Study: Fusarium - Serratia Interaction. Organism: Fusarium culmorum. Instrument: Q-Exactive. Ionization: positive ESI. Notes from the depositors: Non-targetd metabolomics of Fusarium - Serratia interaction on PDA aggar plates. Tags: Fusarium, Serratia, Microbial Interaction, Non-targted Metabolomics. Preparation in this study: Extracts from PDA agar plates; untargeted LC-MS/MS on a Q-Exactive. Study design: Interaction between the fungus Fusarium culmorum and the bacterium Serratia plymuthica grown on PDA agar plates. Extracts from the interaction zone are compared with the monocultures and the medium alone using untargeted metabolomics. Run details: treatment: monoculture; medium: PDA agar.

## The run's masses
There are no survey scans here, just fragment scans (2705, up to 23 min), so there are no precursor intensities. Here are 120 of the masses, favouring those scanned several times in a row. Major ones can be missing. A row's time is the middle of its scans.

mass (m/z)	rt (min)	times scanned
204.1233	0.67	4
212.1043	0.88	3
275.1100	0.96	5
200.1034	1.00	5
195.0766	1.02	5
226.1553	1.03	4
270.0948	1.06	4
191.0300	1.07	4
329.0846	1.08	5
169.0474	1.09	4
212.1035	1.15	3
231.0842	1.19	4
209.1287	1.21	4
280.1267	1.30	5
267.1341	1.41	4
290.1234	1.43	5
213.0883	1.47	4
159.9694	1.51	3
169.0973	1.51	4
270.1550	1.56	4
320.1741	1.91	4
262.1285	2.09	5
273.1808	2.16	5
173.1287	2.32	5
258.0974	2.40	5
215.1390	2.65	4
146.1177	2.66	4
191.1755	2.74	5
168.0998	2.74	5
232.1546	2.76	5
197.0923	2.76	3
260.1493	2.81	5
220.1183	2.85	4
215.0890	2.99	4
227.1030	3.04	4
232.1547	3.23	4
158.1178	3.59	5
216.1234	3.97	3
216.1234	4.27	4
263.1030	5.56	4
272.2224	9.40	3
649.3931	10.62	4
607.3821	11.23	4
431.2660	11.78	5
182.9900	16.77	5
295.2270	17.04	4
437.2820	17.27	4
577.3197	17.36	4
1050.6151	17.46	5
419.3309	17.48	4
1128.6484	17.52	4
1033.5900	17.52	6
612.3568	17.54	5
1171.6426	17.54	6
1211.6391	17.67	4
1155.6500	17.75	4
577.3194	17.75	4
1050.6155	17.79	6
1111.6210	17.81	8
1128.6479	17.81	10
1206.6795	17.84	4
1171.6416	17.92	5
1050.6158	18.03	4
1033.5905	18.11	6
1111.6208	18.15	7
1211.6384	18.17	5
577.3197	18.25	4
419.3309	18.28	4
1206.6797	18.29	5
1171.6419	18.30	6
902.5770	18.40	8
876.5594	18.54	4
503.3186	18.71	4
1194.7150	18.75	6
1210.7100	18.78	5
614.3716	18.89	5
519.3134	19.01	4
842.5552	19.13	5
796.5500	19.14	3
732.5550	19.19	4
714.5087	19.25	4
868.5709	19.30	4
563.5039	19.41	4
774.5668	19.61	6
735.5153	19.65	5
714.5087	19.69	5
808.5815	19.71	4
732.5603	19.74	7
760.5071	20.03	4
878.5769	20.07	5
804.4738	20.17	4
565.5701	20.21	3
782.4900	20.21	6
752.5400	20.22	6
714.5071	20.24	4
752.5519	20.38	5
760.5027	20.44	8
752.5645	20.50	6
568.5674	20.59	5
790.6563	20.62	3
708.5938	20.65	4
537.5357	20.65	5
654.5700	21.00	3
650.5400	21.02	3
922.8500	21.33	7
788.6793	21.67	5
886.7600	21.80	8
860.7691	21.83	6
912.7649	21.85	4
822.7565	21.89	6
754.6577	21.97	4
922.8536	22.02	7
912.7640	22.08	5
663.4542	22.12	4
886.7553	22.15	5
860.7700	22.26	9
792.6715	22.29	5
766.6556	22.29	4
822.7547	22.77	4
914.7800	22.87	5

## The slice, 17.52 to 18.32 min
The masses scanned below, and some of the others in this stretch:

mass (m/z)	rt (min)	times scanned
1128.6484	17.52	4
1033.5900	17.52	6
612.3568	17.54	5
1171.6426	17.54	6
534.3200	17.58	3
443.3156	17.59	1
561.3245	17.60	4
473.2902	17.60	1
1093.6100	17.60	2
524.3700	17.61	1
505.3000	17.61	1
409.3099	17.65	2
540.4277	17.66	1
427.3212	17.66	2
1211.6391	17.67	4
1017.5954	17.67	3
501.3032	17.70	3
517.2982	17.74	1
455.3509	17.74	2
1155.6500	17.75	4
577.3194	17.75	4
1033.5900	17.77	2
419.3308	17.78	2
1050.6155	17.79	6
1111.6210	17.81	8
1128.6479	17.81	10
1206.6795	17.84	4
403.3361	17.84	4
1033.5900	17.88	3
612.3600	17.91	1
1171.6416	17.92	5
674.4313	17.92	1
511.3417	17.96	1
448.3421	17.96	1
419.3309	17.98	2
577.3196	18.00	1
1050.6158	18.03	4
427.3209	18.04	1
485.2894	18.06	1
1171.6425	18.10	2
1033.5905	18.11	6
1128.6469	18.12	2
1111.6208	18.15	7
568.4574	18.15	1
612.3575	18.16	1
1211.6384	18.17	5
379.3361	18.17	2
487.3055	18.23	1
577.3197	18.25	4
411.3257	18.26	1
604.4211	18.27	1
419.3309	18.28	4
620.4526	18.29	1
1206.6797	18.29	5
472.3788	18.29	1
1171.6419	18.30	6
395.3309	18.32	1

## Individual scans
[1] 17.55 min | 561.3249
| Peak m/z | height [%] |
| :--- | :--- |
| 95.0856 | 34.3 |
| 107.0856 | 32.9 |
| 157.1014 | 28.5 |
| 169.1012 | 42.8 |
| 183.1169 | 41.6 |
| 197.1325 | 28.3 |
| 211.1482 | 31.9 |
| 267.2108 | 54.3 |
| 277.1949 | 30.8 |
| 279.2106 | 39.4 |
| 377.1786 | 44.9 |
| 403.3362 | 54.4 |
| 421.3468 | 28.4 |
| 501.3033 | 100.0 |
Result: Tentative composition C32H49O6S+. Estimated probability 0.67.
Fragment ions: m/z 501.3033 C30H45O4S+ loss of C2H4O2; m/z 421.3468 C30H45O+; m/z 403.3362 C30H43+; m/z 377.1786 C21H29O4S+; m/z 279.2106 C21H27+; m/z 277.1949 C21H25+; m/z 267.2108 C20H27+; m/z 211.1482 C16H19+; m/z 197.1325 C15H17+; m/z 183.1169 C14H15+; m/z 169.1012 C13H13+; m/z 157.1014 C12H13+; m/z 107.0856 C8H11+; m/z 95.0856 C7H11+
Possible structures for C32H50O7S [M+H-H2O]+ (probability): C=C(CCC(C)C1CC=C2C3=C(C(O)C(OC(C)=O)C21C)C1(C)CCC(OS(=O)(=O)O)C(C)(C)C1CC3)C(C)C (11%); none of these (89%)

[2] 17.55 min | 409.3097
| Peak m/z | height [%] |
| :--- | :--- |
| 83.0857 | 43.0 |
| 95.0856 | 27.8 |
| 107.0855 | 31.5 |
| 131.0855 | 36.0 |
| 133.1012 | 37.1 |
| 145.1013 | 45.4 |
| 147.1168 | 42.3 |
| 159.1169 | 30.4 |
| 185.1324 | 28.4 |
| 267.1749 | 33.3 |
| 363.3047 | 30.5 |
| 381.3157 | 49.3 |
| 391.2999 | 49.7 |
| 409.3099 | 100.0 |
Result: The ion is C28H41O2+. Estimated probability 0.97.
Fragment ions: m/z 409.3099 C28H41O2+ (precursor); m/z 391.2999 C28H39O+ loss of H2O; m/z 381.3157 C27H41O+ loss of CO; m/z 363.3047 C27H39+ loss of CH2O2; m/z 267.1749 C19H23O+; m/z 185.1324 C14H17+; m/z 159.1169 C12H15+; m/z 147.1168 C11H15+; m/z 145.1013 C11H13+; m/z 133.1012 C10H13+; m/z 131.0855 C10H11+; m/z 107.0855 C8H11+; m/z 95.0856 C7H11+; m/z 83.0857 C6H11+

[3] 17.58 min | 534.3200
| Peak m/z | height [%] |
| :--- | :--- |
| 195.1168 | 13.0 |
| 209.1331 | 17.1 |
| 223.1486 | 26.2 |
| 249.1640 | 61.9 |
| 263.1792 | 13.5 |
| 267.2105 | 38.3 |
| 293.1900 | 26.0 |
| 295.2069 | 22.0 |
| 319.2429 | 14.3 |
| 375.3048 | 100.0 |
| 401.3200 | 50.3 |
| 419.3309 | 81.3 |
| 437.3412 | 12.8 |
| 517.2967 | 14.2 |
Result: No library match. Tentative formulas, best first: C26H49NO8P+, score 0.68; C33H44NO5+, score 0.22. Top candidate: [M+H]+ of C26H48NO8P. Assuming C26H49NO8P+: peaks explained: 419.3309 C23H48O4P+, 401.3200 C23H46O3P+, 319.2429 C24H31+, 293.1900 C21H25O+, 267.2105 C20H27+, 263.1792 C20H23+, 249.1640 C19H21+, 223.1486 C17H19+, 209.1331 C16H17+, 195.1168 C15H15+.

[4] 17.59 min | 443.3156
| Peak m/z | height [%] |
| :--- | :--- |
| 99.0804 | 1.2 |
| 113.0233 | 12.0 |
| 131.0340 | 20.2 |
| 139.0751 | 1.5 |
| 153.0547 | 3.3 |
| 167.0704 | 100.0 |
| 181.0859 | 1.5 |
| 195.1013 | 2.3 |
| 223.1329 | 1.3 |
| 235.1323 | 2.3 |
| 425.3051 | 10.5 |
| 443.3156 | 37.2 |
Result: The ion is C28H43O4+. Estimated probability 1.00. Likely class: Prenol lipids.
Fragment ions: m/z 443.3156 C28H43O4+ (precursor); m/z 425.3051 C28H41O3+ loss of H2O; m/z 167.0704 C9H11O3+; m/z 131.0340 C5H7O4+; m/z 113.0233 C5H5O3+

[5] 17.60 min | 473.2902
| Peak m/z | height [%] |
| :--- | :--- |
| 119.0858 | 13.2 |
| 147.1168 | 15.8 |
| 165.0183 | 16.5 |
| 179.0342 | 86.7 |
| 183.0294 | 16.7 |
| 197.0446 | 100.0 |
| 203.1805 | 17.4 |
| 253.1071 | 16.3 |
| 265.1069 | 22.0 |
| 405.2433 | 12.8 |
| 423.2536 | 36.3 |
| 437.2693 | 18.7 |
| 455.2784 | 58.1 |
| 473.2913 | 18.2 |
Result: The ion is C28H41O6+. Estimated probability 0.99.
Fragment ions: m/z 473.2913 C28H41O6+ (precursor); m/z 455.2784 C28H39O5+ loss of H2O; m/z 437.2693 C28H37O4+ loss of 2 H2O; m/z 423.2536 C27H35O4+; m/z 405.2433 C27H33O3+; m/z 265.1069 C14H17O5+; m/z 253.1071 C13H17O5+; m/z 203.1805 C15H23+; m/z 197.0446 C9H9O5+; m/z 183.0294 C8H7O5+; m/z 179.0342 C9H7O4+; m/z 165.0183 C8H5O4+; m/z 147.1168 C11H15+; m/z 119.0858 C9H11+

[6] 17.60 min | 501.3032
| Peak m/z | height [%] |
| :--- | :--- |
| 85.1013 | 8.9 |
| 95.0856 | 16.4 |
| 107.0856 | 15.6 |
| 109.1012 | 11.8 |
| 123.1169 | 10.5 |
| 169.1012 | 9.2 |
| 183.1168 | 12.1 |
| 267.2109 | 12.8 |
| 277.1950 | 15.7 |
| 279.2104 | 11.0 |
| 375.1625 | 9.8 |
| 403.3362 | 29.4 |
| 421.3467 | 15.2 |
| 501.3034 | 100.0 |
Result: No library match. Tentative formulas, best first: C30H45O4S+, score 0.26. Mass differences fit SO3 to 421.3467. Fragments with one fitting formula: 169.1012 C13H13+, 123.1169 C9H15+, 109.1012 C8H13+, 107.0856 C8H11+, 95.0856 C7H11+, 85.1013 C6H13+.

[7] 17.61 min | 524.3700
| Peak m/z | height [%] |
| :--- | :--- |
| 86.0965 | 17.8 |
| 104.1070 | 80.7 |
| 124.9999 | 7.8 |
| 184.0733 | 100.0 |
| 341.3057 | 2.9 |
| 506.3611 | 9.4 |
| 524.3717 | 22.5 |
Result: [M+H]+ of LPC 18:0, C26H54NO7P (rule-based lipid annotation).
Fragment ions: m/z 524.3717 C26H55NO7P+ (precursor); m/z 506.3611 C26H53NO6P+ loss of H2O; m/z 184.0733 C5H15NO4P+; m/z 124.9999 C2H6O4P+; m/z 104.1070 C5H14NO+; m/z 86.0965 C5H12N+

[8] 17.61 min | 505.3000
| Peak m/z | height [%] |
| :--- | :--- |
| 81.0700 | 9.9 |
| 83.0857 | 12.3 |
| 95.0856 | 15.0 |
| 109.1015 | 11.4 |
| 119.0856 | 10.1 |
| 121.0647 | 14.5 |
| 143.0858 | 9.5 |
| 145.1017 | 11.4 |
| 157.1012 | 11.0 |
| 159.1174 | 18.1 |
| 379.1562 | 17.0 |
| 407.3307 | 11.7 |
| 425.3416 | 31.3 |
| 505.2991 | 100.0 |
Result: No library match. Tentative formulas, best first: C29H45O5S+, score 0.10. Mass differences fit SO3 to 425.3416. Fragments with one fitting formula: 159.1174 C12H15+, 157.1012 C12H13+, 145.1017 C11H13+, 143.0858 C11H11+, 119.0856 C9H11+, 109.1015 C8H13+, 95.0856 C7H11+, 83.0857 C6H11+, 81.0700 C6H9+.

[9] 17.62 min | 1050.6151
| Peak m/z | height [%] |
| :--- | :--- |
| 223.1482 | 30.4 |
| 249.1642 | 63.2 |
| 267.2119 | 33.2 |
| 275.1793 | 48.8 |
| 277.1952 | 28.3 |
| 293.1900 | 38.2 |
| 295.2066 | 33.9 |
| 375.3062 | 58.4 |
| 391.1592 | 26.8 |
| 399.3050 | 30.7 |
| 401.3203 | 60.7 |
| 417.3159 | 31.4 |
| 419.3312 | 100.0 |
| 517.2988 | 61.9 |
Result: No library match. No formula scored well.

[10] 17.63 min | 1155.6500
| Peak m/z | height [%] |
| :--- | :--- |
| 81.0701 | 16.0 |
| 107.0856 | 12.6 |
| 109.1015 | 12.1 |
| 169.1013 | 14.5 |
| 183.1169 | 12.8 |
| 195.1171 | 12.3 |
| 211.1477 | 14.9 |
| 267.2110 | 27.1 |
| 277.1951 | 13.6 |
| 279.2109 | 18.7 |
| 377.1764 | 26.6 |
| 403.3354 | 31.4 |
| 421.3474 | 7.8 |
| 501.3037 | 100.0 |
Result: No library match. No formula scored well. Fragments with one fitting formula: 169.1013 C13H13+, 109.1015 C8H13+, 107.0856 C8H11+, 81.0701 C6H9+.

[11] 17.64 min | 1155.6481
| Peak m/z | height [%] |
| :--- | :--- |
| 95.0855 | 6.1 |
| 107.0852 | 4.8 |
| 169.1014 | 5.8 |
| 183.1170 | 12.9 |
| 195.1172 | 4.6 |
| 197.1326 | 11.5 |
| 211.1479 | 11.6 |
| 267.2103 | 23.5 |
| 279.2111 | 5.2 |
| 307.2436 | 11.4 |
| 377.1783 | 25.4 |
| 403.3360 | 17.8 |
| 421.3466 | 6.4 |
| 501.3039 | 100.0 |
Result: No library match. No formula scored well. Fragments with one fitting formula: 169.1014 C13H13+, 95.0855 C7H11+.

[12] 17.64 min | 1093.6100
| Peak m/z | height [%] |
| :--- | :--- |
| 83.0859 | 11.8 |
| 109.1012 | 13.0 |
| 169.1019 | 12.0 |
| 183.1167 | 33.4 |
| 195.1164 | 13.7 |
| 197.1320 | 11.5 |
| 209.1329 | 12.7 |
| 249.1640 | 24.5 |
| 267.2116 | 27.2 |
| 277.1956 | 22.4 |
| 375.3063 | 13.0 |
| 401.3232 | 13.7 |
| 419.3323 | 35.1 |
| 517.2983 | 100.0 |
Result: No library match. No formula scored well. Fragments with one fitting formula: 169.1019 C13H13+, 109.1012 C8H13+, 83.0859 C6H11+.

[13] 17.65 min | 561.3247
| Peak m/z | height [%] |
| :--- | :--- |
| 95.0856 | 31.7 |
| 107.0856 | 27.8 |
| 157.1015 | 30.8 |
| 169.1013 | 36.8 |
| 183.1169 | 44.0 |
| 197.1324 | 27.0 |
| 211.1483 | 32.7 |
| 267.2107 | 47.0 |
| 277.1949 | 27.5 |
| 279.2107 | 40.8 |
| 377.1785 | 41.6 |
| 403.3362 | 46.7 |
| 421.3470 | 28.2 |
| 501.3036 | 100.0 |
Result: Tentative composition C32H49O6S+. Estimated probability 0.67.
Fragment ions: m/z 501.3036 C30H45O4S+ loss of C2H4O2; m/z 421.3470 C30H45O+; m/z 403.3362 C30H43+; m/z 377.1785 C21H29O4S+; m/z 279.2107 C21H27+; m/z 277.1949 C21H25+; m/z 267.2107 C20H27+; m/z 211.1483 C16H19+; m/z 197.1324 C15H17+; m/z 183.1169 C14H15+; m/z 169.1013 C13H13+; m/z 157.1015 C12H13+; m/z 107.0856 C8H11+; m/z 95.0856 C7H11+
Possible structures for C32H50O7S [M+H-H2O]+ (probability): C=C(CCC(C)C1CC=C2C3=C(C(O)C(OC(C)=O)C21C)C1(C)CCC(OS(=O)(=O)O)C(C)(C)C1CC3)C(C)C (11%); none of these (89%)

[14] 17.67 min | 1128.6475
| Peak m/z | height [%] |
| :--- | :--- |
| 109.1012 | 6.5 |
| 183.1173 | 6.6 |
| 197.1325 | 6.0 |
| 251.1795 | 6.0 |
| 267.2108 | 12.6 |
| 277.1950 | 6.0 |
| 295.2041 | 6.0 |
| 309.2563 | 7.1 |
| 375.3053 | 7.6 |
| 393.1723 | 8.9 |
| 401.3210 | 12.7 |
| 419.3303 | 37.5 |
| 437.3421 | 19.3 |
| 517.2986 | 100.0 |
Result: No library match. No formula scored well. Fragments with one fitting formula: 109.1012 C8H13+.

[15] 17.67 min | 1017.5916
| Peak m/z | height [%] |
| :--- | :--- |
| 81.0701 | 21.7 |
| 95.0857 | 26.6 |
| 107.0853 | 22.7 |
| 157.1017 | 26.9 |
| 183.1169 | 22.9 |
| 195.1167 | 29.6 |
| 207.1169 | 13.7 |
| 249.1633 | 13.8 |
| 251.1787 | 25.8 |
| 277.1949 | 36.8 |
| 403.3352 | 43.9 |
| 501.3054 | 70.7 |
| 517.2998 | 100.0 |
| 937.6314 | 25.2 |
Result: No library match. No formula scored well. Fragments with one fitting formula: 157.1017 C12H13+, 107.0853 C8H11+, 95.0857 C7H11+, 81.0701 C6H9+.

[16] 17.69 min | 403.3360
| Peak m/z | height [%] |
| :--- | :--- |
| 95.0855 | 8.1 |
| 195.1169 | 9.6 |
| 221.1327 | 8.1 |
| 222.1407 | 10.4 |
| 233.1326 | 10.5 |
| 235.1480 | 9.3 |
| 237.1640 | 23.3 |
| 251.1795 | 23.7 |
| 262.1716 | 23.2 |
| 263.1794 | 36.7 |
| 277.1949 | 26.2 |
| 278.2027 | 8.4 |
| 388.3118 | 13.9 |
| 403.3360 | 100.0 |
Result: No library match. Tentative formulas, best first: C30H43+, score 0.89. Assuming C30H43+: fragment formulas: 277.1949 C21H25+, 263.1794 C20H23+, 251.1795 C19H23+, 237.1640 C18H21+, 235.1480 C18H19+, 233.1326 C18H17+, 221.1327 C17H17+, 195.1169 C15H15+, 95.0855 C7H11+.

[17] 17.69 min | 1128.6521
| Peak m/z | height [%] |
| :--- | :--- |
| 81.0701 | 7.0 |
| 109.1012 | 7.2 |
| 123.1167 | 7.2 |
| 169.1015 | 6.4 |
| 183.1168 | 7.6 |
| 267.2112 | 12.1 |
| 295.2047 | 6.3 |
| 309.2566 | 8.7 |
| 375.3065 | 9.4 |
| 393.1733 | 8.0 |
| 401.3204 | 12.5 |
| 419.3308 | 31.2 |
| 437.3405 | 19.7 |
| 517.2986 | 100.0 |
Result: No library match. No formula scored well. Fragments with one fitting formula: 169.1015 C13H13+, 123.1167 C9H15+, 109.1012 C8H13+, 81.0701 C6H9+.

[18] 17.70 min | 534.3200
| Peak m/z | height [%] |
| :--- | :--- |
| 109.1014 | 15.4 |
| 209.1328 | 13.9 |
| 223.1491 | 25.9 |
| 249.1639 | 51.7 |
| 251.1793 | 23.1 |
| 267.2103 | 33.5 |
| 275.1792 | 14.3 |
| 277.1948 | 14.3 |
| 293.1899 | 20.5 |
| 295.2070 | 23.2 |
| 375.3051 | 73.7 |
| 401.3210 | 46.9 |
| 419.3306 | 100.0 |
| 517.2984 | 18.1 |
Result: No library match. No formula scored well. Fragments with one fitting formula: 109.1014 C8H13+.

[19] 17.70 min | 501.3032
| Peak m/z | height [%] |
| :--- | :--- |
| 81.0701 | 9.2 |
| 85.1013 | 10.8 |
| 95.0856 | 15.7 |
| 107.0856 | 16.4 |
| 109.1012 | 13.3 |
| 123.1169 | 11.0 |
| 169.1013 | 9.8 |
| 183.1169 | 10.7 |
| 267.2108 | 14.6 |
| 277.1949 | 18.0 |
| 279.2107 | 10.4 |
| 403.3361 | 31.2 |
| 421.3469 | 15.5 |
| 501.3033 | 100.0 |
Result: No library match. Tentative formulas, best first: C30H45O4S+, score 0.27. Mass differences fit SO3 to 421.3469. Fragments with one fitting formula: 169.1013 C13H13+, 123.1169 C9H15+, 109.1012 C8H13+, 107.0856 C8H11+, 95.0856 C7H11+, 85.1013 C6H13+, 81.0701 C6H9+.

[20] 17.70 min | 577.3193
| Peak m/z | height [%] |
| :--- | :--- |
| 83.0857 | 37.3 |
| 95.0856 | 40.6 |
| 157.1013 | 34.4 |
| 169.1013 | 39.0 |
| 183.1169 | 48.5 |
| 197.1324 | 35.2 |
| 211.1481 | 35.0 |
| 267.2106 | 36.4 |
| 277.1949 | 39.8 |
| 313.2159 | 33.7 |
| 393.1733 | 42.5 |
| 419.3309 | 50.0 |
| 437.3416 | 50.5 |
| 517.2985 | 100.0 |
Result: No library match. Tentative formulas, best first: C32H51O5P2+, score 0.12. Mass differences fit C2H4O2 to 517.2985. Fragments with one fitting formula: 169.1013 C13H13+, 157.1013 C12H13+, 95.0856 C7H11+, 83.0857 C6H11+.

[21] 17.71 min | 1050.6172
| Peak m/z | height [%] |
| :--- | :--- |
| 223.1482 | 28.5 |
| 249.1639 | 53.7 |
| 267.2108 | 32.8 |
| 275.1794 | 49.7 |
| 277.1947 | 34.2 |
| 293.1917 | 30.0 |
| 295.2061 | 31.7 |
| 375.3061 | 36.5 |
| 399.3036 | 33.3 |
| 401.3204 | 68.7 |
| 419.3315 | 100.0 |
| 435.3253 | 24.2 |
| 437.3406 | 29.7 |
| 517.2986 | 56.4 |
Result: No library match. No formula scored well.

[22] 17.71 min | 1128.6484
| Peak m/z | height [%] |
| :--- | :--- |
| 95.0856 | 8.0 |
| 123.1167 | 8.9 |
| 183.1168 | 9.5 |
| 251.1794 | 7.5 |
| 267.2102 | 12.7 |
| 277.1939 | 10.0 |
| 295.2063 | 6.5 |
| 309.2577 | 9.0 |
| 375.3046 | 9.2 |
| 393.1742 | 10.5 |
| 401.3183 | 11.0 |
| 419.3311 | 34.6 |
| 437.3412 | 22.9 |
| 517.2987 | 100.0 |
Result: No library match. No formula scored well. Fragments with one fitting formula: 123.1167 C9H15+, 95.0856 C7H11+.

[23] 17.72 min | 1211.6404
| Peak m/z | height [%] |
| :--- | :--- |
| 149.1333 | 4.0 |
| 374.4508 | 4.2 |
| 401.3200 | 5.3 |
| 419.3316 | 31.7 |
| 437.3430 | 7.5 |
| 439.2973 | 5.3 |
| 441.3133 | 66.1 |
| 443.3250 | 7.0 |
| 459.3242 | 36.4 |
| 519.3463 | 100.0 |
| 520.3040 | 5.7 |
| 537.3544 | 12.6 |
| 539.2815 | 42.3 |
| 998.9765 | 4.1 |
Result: C64H100NaO16S2+; most likely C32H50O8S as [2M+Na]+. No structure assigned. This ion alone may not settle the call. Estimated probability 0.71.
Fragment ions: m/z 439.2973 C30H40NaO+; m/z 149.1333 C11H17+

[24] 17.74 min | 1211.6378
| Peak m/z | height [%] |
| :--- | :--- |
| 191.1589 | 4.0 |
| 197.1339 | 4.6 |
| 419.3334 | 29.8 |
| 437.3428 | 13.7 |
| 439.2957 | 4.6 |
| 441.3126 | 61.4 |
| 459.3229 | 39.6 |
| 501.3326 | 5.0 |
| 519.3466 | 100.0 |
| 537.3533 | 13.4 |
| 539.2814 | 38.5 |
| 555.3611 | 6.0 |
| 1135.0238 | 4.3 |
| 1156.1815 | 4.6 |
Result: C64H100NaO16S2+; most likely C32H50O8S as [2M+Na]+. No structure assigned. This ion alone may not settle the call. Estimated probability 0.74.
Fragment ions: m/z 501.3326 C32H46NaO3+; m/z 459.3229 C30H44NaO2+; m/z 441.3126 C30H42NaO+; m/z 439.2957 C30H40NaO+; m/z 197.1339 C10H22NaS+

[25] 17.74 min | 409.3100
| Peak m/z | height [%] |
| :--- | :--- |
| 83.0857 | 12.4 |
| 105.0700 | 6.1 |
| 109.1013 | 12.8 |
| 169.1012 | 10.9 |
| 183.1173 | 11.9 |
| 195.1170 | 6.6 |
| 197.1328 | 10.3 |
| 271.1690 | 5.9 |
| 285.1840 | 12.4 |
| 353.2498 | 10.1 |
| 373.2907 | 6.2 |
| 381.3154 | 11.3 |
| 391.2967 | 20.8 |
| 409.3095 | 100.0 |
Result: Tentative composition C28H41O2+. Estimated probability 0.53.
Fragment ions: m/z 409.3095 C28H41O2+ (precursor); m/z 381.3154 C27H41O+ loss of CO; m/z 373.2907 C28H37+ loss of 2 H2O; m/z 285.1840 C19H25O2+; m/z 271.1690 C18H23O2+; m/z 197.1328 C15H17+; m/z 195.1170 C15H15+; m/z 183.1173 C14H15+; m/z 169.1012 C13H13+; m/z 109.1013 C8H13+; m/z 105.0700 C8H9+; m/z 83.0857 C6H11+
Possible structures for C28H40O2 [M+H]+ (probability): C=C1C(=CC=C2CCCC3(C)C2CCC3C(C)C=CC(=C)C2CC2)CC(O)CC1O (22%); C=C1C(=CC=C2CCCC3(C)C2CCC3C(C)C=CC=C2CCC2)CC(O)CC1O (4%); none of these (74%)

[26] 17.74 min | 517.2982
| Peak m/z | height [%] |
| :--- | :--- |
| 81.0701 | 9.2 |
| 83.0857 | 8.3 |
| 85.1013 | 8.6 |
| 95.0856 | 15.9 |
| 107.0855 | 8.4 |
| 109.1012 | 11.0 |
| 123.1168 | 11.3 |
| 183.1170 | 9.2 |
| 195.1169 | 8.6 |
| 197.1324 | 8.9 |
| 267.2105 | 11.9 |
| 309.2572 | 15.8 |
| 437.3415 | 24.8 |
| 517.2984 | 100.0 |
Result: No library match. Tentative formulas, best first: C30H45O5S+, score 0.73. Assuming C30H45O5S+: assigned ions: 437.3415 C30H45O2+, 309.2572 C23H33+, 267.2105 C20H27+, 197.1324 C15H17+, 195.1169 C15H15+, 183.1170 C14H15+, 123.1168 C9H15+, 109.1012 C8H13+, 107.0855 C8H11+, 95.0856 C7H11+, 85.1013 C6H13+, 83.0857 C6H11+, 81.0701 C6H9+. Mass differences fit SO3 to 437.3415.

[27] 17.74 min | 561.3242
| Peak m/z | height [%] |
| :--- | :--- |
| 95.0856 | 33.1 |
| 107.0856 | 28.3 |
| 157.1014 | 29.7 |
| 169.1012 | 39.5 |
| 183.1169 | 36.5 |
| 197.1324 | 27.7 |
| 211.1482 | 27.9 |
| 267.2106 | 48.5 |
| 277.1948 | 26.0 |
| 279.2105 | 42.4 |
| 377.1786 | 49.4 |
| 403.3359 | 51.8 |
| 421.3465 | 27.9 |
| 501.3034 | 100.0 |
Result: Tentative composition C32H49O6S+. Estimated probability 0.67.
Fragment ions: m/z 501.3034 C30H45O4S+ loss of C2H4O2; m/z 421.3465 C30H45O+; m/z 403.3359 C30H43+; m/z 377.1786 C21H29O4S+; m/z 279.2105 C21H27+; m/z 277.1948 C21H25+; m/z 267.2106 C20H27+; m/z 211.1482 C16H19+; m/z 197.1324 C15H17+; m/z 183.1169 C14H15+; m/z 169.1012 C13H13+; m/z 157.1014 C12H13+; m/z 107.0856 C8H11+; m/z 95.0856 C7H11+
Possible structures for C32H50O7S [M+H-H2O]+ (probability): C=C(CCC(C)C1CC=C2C3=C(C(O)C(OC(C)=O)C21C)C1(C)CCC(OS(=O)(=O)O)C(C)(C)C1CC3)C(C)C (11%); none of these (89%)

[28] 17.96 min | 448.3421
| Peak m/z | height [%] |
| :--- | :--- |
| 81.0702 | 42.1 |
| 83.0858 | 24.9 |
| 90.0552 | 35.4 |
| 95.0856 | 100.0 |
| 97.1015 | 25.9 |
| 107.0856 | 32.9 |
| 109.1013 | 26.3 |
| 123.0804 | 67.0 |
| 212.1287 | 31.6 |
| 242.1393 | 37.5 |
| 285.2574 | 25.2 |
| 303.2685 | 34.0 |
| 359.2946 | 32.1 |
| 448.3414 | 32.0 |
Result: The ion is C27H46NO4+. Estimated probability 0.99.
Fragment ions: m/z 448.3414 C27H46NO4+ (precursor); m/z 359.2946 C24H39O2+ loss of C3H7NO2; m/z 303.2685 C21H35O+; m/z 285.2574 C21H33+; m/z 242.1393 C12H20NO4+; m/z 212.1287 C11H18NO3+; m/z 123.0804 C8H11O+; m/z 109.1013 C8H13+; m/z 107.0856 C8H11+; m/z 97.1015 C7H13+; m/z 95.0856 C7H11+; m/z 90.0552 C3H8NO2+; m/z 83.0858 C6H11+; m/z 81.0702 C6H9+

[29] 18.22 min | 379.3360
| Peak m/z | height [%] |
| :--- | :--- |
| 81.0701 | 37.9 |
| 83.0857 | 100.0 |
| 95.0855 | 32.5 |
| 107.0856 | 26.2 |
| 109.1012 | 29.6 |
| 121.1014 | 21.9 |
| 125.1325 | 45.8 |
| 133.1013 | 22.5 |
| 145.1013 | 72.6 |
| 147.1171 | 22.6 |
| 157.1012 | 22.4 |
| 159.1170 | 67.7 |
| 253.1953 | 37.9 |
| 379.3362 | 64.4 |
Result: The ion is C28H43+. Estimated probability 1.00. Likely class: Steroids and steroid derivatives.
Fragment ions: m/z 379.3362 C28H43+ (precursor); m/z 253.1953 C19H25+; m/z 159.1170 C12H15+; m/z 157.1012 C12H13+; m/z 147.1171 C11H15+; m/z 145.1013 C11H13+; m/z 133.1013 C10H13+; m/z 125.1325 C9H17+; m/z 121.1014 C9H13+; m/z 109.1012 C8H13+; m/z 107.0856 C8H11+; m/z 95.0855 C7H11+; m/z 83.0857 C6H11+; m/z 81.0701 C6H9+
Possible structures (probability): Ergosterol, CC(C)C(C)C=CC(C)C1CCC2C3=CC=C4CC(O)CCC4(C)C3CCC21C as [M+H-H2O]+ (26%); CC(C)C(C)C=CC(C)C1CCC2C3C(O)C=C4CC(O)CCC4(C)C3CCC12C as [M+H-2H2O]+ (8%); CC1=C(C=CC2=CCCC3(C)C2CCC3C(C)C=CC(C)C(C)C)CC(O)CC1 as [M+H-H2O]+ (4%); ergosta-7,22-diene-3beta,6beta-diol, CC(C)C(C)C=CC(C)C1CCC2C3=CC(O)C4CC(O)CCC4(C)C3CCC21C as [M+H-2H2O]+ (3%); none of these (59%)

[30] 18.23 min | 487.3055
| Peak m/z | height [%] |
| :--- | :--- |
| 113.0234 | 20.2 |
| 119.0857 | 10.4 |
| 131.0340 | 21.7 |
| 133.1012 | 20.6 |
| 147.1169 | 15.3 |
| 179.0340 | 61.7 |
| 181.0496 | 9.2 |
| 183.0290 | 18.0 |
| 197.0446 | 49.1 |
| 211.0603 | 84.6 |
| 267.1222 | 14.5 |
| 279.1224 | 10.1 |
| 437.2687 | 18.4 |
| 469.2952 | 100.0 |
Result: The ion is C29H43O6+. Estimated probability 1.00.
Fragment ions: m/z 469.2952 C29H41O5+ loss of H2O; m/z 437.2687 C28H37O4+; m/z 279.1224 C15H19O5+; m/z 267.1222 C14H19O5+; m/z 211.0603 C10H11O5+; m/z 197.0446 C9H9O5+; m/z 183.0290 C8H7O5+; m/z 181.0496 C9H9O4+; m/z 179.0340 C9H7O4+; m/z 147.1169 C11H15+; m/z 133.1012 C10H13+; m/z 131.0340 C5H7O4+; m/z 119.0857 C9H11+; m/z 113.0234 C5H5O3+

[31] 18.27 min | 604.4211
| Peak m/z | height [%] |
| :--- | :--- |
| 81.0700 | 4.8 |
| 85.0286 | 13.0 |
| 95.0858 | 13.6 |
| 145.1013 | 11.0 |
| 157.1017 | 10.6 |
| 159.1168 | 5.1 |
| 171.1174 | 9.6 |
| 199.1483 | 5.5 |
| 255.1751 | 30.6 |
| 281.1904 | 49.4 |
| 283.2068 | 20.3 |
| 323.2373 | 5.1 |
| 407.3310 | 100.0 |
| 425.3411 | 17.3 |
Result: Tentative composition C35H58NO7+. Estimated probability 0.63.
Fragment ions: m/z 425.3411 C29H45O2+; m/z 407.3310 C29H43O+; m/z 323.2373 C23H31O+; m/z 283.2068 C20H27O+; m/z 281.1904 C20H25O+; m/z 255.1751 C18H23O+; m/z 199.1483 C15H19+; m/z 171.1174 C13H15+; m/z 159.1168 C12H15+; m/z 157.1017 C12H13+; m/z 145.1013 C11H13+; m/z 95.0858 C7H11+; m/z 85.0286 C4H5O2+; m/z 81.0700 C6H9+

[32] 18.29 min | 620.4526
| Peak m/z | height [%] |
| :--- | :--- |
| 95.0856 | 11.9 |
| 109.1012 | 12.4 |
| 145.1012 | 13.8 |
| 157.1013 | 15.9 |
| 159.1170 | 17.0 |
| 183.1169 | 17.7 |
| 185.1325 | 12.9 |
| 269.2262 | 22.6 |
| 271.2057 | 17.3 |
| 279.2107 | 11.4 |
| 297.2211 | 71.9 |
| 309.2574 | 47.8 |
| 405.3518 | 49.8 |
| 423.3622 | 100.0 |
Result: C36H62NO7+; most likely C36H58O7 as [M+NH4]+. No structure assigned. Estimated probability 0.97.
Fragment ions: m/z 423.3622 C30H47O+; m/z 309.2574 C23H33+; m/z 297.2211 C21H29O+; m/z 279.2107 C21H27+; m/z 271.2057 C19H27O+; m/z 269.2262 C20H29+; m/z 185.1325 C14H17+; m/z 183.1169 C14H15+; m/z 159.1170 C12H15+; m/z 157.1013 C12H13+; m/z 145.1012 C11H13+; m/z 109.1012 C8H13+; m/z 95.0856 C7H11+

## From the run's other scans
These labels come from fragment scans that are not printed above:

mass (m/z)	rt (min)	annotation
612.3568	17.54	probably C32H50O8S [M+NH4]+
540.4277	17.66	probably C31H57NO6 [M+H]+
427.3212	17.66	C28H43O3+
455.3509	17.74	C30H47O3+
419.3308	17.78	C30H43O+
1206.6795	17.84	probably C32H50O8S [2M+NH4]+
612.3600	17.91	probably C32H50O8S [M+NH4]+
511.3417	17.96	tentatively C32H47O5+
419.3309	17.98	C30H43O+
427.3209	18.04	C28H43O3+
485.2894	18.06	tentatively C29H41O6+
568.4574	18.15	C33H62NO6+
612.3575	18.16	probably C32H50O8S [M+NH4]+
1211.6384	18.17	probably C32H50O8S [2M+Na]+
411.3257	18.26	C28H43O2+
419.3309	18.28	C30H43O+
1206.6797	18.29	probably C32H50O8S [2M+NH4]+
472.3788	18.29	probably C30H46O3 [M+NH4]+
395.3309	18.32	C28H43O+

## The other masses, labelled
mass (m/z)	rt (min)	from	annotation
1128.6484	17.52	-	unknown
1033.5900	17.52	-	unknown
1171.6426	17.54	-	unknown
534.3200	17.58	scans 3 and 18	unknown
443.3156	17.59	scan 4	C28H43O4+
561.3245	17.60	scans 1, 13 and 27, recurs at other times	tentatively C32H49O6S+ (perhaps background, or a peak's tail)
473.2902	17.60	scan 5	C28H41O6+
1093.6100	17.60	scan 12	unknown
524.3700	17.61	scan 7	LPC 18:0, C26H54NO7P [M+H]+
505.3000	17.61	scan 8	unknown
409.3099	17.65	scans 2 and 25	C28H41O2+
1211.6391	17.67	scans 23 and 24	probably C32H50O8S [2M+Na]+
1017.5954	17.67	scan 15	unknown
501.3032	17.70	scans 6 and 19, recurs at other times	unknown (perhaps background, or a peak's tail)
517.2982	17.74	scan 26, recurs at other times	unknown (perhaps background, or a peak's tail)
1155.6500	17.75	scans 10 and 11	unknown
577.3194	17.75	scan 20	unknown
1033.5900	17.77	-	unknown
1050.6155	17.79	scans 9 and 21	unknown
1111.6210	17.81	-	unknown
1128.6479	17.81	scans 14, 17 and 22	unknown
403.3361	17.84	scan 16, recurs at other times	unknown (perhaps background, or a peak's tail)
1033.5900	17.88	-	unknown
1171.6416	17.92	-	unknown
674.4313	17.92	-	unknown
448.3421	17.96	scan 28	C27H46NO4+
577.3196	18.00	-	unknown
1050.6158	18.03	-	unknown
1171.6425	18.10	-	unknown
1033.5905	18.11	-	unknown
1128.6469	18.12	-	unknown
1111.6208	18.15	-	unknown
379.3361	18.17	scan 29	C28H43+
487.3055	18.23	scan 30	C29H43O6+
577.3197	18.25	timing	probably [M+H-H2O]+ of the molecule that gives 1206.6797 (C32H50O8S)
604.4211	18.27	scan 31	tentatively C35H58NO7+
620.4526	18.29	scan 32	probably C36H58O7 [M+NH4]+
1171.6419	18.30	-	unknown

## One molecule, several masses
- At 18.29 min, 2 masses probably come from one molecule, C32H50O8S: 1206.6797 [2M+NH4]+ and 577.3197 [M+H-H2O]+.